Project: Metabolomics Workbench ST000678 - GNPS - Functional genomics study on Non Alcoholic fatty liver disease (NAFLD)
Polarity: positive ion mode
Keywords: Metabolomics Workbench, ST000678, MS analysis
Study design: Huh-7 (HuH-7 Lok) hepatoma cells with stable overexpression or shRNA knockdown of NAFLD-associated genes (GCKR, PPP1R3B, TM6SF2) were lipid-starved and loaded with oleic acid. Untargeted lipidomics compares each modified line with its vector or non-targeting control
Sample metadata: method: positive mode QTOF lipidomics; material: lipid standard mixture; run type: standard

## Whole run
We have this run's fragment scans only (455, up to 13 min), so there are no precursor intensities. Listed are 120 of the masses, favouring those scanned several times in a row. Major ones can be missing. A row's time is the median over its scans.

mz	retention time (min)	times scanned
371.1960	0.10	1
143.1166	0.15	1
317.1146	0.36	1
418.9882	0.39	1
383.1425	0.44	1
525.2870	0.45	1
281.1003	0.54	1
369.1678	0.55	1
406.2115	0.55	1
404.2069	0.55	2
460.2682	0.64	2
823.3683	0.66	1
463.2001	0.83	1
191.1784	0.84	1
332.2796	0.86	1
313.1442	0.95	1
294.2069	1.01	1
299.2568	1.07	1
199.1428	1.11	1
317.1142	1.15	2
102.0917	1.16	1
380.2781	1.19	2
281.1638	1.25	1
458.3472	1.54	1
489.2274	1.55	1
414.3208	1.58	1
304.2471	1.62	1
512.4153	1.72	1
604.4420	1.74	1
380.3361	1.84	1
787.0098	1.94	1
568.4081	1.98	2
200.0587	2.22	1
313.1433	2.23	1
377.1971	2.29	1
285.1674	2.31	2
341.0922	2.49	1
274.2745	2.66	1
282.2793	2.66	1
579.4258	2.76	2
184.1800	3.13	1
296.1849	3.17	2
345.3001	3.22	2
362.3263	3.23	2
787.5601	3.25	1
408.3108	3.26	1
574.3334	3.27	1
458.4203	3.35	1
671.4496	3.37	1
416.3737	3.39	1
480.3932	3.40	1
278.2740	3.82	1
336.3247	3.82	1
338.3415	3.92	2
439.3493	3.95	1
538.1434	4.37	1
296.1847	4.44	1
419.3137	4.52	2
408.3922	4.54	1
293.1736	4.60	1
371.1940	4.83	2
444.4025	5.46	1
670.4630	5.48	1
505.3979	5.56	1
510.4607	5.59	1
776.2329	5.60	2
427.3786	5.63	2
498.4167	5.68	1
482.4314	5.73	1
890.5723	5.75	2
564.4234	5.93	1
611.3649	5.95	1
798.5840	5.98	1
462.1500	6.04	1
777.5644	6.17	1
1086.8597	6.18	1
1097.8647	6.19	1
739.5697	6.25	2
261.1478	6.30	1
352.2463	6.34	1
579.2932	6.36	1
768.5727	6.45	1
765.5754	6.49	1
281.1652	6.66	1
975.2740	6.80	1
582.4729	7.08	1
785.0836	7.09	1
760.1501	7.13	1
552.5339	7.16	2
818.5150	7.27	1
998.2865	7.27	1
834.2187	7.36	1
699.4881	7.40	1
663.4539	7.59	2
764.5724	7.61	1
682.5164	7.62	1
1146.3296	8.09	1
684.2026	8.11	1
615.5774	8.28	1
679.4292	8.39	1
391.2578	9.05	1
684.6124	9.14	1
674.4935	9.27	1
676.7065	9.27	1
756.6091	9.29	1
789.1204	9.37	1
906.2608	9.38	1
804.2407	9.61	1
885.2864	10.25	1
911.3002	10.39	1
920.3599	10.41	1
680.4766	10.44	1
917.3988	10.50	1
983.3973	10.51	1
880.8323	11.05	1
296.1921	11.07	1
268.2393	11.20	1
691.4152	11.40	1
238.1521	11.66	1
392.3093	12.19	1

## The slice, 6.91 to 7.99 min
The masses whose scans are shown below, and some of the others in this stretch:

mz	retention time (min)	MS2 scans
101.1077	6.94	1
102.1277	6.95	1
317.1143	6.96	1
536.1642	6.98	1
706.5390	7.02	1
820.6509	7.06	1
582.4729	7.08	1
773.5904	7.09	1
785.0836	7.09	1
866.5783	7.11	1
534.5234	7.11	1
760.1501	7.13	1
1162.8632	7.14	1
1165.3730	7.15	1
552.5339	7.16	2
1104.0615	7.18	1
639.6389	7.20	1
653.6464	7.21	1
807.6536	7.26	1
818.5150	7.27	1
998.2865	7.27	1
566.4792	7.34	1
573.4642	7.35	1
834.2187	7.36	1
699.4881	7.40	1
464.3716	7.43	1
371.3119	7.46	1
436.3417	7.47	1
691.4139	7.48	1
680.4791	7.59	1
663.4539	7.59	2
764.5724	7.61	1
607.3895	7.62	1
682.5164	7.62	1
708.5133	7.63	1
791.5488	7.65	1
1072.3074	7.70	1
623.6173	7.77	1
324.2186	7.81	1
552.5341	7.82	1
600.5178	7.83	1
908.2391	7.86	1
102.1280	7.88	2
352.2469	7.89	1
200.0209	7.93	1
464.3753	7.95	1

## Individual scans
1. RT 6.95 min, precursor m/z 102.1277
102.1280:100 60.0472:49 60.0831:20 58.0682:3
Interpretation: Tentative composition C6H16N+.

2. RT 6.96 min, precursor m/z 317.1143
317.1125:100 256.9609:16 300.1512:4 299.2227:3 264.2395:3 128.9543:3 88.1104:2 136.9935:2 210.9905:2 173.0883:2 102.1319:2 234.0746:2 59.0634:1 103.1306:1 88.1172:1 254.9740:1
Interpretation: Tentative composition C16H22KO4+. Another ion of the same compound would help confirm this.

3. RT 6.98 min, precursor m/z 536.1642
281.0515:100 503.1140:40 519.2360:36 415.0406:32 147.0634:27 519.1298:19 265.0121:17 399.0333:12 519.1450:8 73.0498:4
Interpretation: Reads as siloxane background ion.

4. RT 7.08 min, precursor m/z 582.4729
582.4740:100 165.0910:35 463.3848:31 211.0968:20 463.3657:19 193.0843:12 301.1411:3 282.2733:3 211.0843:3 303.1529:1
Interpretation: Ranked ion formulas (unconfirmed): C34H64NO6+, score 0.53.

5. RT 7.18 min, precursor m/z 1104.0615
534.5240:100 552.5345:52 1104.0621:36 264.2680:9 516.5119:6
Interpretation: Tentative composition C70H139N2O6+. Much of the strong signal is not assigned to this ion.

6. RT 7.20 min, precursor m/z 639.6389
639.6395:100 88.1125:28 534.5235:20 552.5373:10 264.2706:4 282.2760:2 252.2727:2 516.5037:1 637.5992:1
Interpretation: Fragments with one fitting formula: 88.1125 C5H14N+. Ranked ion formulas (unconfirmed): C40H83N2O3+, score 0.34.

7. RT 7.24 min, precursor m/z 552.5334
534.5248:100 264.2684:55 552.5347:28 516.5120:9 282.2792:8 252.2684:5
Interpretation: Assigned product ions: 534.5248 C35H68NO2+, 516.5120 C35H66NO+, 282.2792 C18H36NO+, 264.2684 C18H34N+, 252.2684 C17H34N+. Lipid: Cer 18:1;O2/17:0 (C35H69NO3, [M+H]+).

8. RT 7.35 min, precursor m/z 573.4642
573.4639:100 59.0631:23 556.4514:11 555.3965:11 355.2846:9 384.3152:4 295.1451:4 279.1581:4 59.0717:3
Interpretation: Tentative composition C35H66KO3+. Another ion of the same compound would help confirm this.

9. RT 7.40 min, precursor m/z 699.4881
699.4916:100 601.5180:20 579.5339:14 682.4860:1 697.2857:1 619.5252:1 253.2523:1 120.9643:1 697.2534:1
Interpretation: C37H73NaO8P+; most likely C37H73O8P as [M+Na]+. No structure assigned. Class: Glycerophospholipids.

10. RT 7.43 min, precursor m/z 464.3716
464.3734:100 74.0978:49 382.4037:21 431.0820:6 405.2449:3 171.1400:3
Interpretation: Tentative composition C28H50NO4+. This scan alone may not settle the call.

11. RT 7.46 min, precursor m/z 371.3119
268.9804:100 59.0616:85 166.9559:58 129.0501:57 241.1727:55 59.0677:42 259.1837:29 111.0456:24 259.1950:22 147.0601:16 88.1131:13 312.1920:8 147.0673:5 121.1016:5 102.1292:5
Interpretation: Fragments with one fitting formula: 88.1131 C5H14N+, 59.0616 C2H7N2+.

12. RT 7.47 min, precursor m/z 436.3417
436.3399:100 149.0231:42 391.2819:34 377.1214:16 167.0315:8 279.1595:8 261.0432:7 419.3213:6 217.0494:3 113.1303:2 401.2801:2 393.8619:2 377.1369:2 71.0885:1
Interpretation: Mass differences fit C2H7N to 391.2819. C26H46NO4+; most likely C26H42O4 as [M+NH4]+. No structure assigned. Class: Benzene and substituted derivatives. This scan alone may not settle the call.

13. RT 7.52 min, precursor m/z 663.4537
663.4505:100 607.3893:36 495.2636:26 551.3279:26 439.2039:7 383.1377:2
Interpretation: Fragment formulas: 607.3893 C38H56O4P+, 551.3279 C34H48O4P+, 495.2636 C30H40O4P+, 439.2039 C26H32O4P+, 383.1377 C22H24O4P+. Tris(2,4-di-tert-butylphenyl)phosphate, C42H63O4P, [M+H]+, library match (level 2). SMILES CC(C)(C)c1ccc(OP(=O)(Oc2ccc(C(C)(C)C)cc2C(C)(C)C)Oc2ccc(C(C)(C)C)cc2C(C)(C)C)c(C(C)(C)C)c1. (Organic acids and derivatives > Organic phosphoric acids and derivatives)

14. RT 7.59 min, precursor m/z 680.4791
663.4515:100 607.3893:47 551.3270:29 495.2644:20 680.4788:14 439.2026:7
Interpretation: Appears at about the same time as scan 13, and together they fit one molecule, C42H63O4P, as [M+H]+ there and [M+NH4]+ here. Mass differences fit NH3 to 663.4515. [M+NH4]+ of C42H63O4P; best candidate, uncertain: Tris(2,4-di-tert-butylphenyl)phosphate, CC(C)(C)c1ccc(OP(=O)(Oc2ccc(C(C)(C)C)cc2C(C)(C)C)Oc2ccc(C(C)(C)C)cc2C(C)(C)C)c(C(C)(C)C)c1.
Ranked candidates for C42H63O4P [M+NH4]+: Tris(2,4-di-tert-butylphenyl)phosphate, CC(C)(C)c1ccc(OP(=O)(Oc2ccc(C(C)(C)C)cc2C(C)(C)C)Oc2ccc(C(C)(C)C)cc2C(C)(C)C)c(C(C)(C)C)c1: 59% | tris(3,5-ditert-butylphenyl) phosphate, CC(C)(C)c1cc(OP(=O)(Oc2cc(C(C)(C)C)cc(C(C)(C)C)c2)Oc2cc(C(C)(C)C)cc(C(C)(C)C)c2)cc(C(C)(C)C)c1: 4% | none of these: 37%

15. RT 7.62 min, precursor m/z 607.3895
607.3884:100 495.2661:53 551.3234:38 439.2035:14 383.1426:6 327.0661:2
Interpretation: Assigned ions: 551.3234 C34H48O4P+, 495.2661 C30H40O4P+, 439.2035 C26H32O4P+. C38H56O4P+; most likely C38H55O4P as [M+H]+. No structure assigned. Class: Organic phosphoric acids and derivatives.
Ranked candidates for C38H55O4P [M+H]+: CC(C)(C)c1ccc(OP(=O)(Oc2ccc(C(C)(C)C)cc2C(C)(C)C)Oc2ccc(C(C)(C)C)cc2C(C)(C)C)cc1 (in silico): 16% | (2-tert-butylphenyl) bis(2,4-ditert-butylphenyl) phosphate, CC(C)(C)c1ccc(OP(=O)(Oc2ccccc2C(C)(C)C)Oc2ccc(C(C)(C)C)cc2C(C)(C)C)c(C(C)(C)C)c1: 4% | none of these: 80%

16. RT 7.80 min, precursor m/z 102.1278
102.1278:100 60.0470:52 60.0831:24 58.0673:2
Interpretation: Tentative composition C6H16N+.

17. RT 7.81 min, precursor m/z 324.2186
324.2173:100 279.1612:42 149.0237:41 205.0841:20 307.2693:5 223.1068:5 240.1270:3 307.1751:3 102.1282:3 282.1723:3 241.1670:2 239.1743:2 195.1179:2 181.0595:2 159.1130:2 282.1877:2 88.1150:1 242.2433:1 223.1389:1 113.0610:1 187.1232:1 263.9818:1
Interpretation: Mass differences fit C2H7N to 279.1612. Fragments with one fitting formula: 102.1282 C6H16N+. Ranked ion formulas (unconfirmed): C18H30NO4+, score 0.18.

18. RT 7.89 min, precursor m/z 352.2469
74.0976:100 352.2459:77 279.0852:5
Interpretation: Tentative composition C20H34NO4+. This scan alone may not settle the call.

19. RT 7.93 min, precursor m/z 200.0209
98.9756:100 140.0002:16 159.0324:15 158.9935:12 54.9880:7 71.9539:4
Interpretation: Likely calcium adduct ion: CaC6H10NO4+.

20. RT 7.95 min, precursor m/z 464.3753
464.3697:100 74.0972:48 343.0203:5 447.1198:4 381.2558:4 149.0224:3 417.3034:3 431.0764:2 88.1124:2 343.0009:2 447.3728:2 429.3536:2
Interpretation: Assigned product ions: 149.0224 C8H5O3+, 88.1124 C5H14N+, 74.0972 C4H12N+. Tentative composition C28H50NO4+. Class: Steroids and steroid derivatives.

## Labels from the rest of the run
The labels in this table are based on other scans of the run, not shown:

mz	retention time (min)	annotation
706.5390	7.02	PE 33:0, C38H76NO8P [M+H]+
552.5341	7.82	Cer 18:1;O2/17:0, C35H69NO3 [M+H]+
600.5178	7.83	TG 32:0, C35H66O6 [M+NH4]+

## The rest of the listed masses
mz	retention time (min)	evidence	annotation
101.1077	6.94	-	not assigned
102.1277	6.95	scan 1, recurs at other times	tentatively C6H16N+ (perhaps background, or a peak's tail)
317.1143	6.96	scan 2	tentatively C16H22KO4+
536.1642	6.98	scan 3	probably a siloxane background ion
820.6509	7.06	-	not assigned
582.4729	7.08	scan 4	not assigned
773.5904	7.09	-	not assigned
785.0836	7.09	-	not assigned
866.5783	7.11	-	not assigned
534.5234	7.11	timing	probably [M+H-H2O]+ of the molecule that gives 552.5339 (Cer 18:1;O2/17:0)
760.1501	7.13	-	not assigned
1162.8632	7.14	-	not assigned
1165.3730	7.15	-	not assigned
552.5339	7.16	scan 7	Cer 18:1;O2/17:0, C35H69NO3 [M+H]+
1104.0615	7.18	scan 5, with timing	probably [2M+H]+ of the molecule that gives 552.5339 (Cer 18:1;O2/17:0)
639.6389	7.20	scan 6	not assigned
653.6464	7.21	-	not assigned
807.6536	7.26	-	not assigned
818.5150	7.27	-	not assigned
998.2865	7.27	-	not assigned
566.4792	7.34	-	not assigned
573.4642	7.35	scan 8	tentatively C35H66KO3+
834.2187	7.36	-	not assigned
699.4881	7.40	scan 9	probably C37H73O8P [M+Na]+
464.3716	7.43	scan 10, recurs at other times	tentatively C28H50NO4+ (perhaps background, or a peak's tail)
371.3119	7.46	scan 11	not assigned
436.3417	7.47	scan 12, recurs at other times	probably C26H42O4 [M+NH4]+ (perhaps background, or a peak's tail)
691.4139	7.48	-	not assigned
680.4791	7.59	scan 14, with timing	probably [M+NH4]+ of the molecule that gives 663.4539 (putatively Tris(2,4-di-tert-butylphenyl)phosphate), usually a lab contaminant
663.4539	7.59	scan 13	putatively Tris(2,4-di-tert-butylphenyl)phosphate, C42H63O4P [M+H]+, usually a lab contaminant
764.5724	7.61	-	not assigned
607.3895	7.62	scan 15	probably C38H55O4P [M+H]+
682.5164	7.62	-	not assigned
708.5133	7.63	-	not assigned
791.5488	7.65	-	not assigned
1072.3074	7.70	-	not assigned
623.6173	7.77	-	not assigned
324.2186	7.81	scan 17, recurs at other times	not assigned (perhaps background, or a peak's tail)
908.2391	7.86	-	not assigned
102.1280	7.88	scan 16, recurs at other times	tentatively C6H16N+ (perhaps background, or a peak's tail)
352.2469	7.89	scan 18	tentatively C20H34NO4+
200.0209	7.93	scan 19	probably a calcium adduct ion
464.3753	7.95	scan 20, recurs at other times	tentatively C28H50NO4+ (perhaps background, or a peak's tail)

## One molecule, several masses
- At 7.16 min, 3 masses probably come from one molecule, Cer 18:1;O2/17:0 (C35H69NO3): 552.5339 [M+H]+, 534.5234 [M+H-H2O]+ and 1104.0615 [2M+H]+.
- At 7.59 min, 2 masses probably come from one molecule, putatively Tris(2,4-di-tert-butylphenyl)phosphate (C42H63O4P), usually a lab contaminant: 663.4539 [M+H]+ and 680.4791 [M+NH4]+.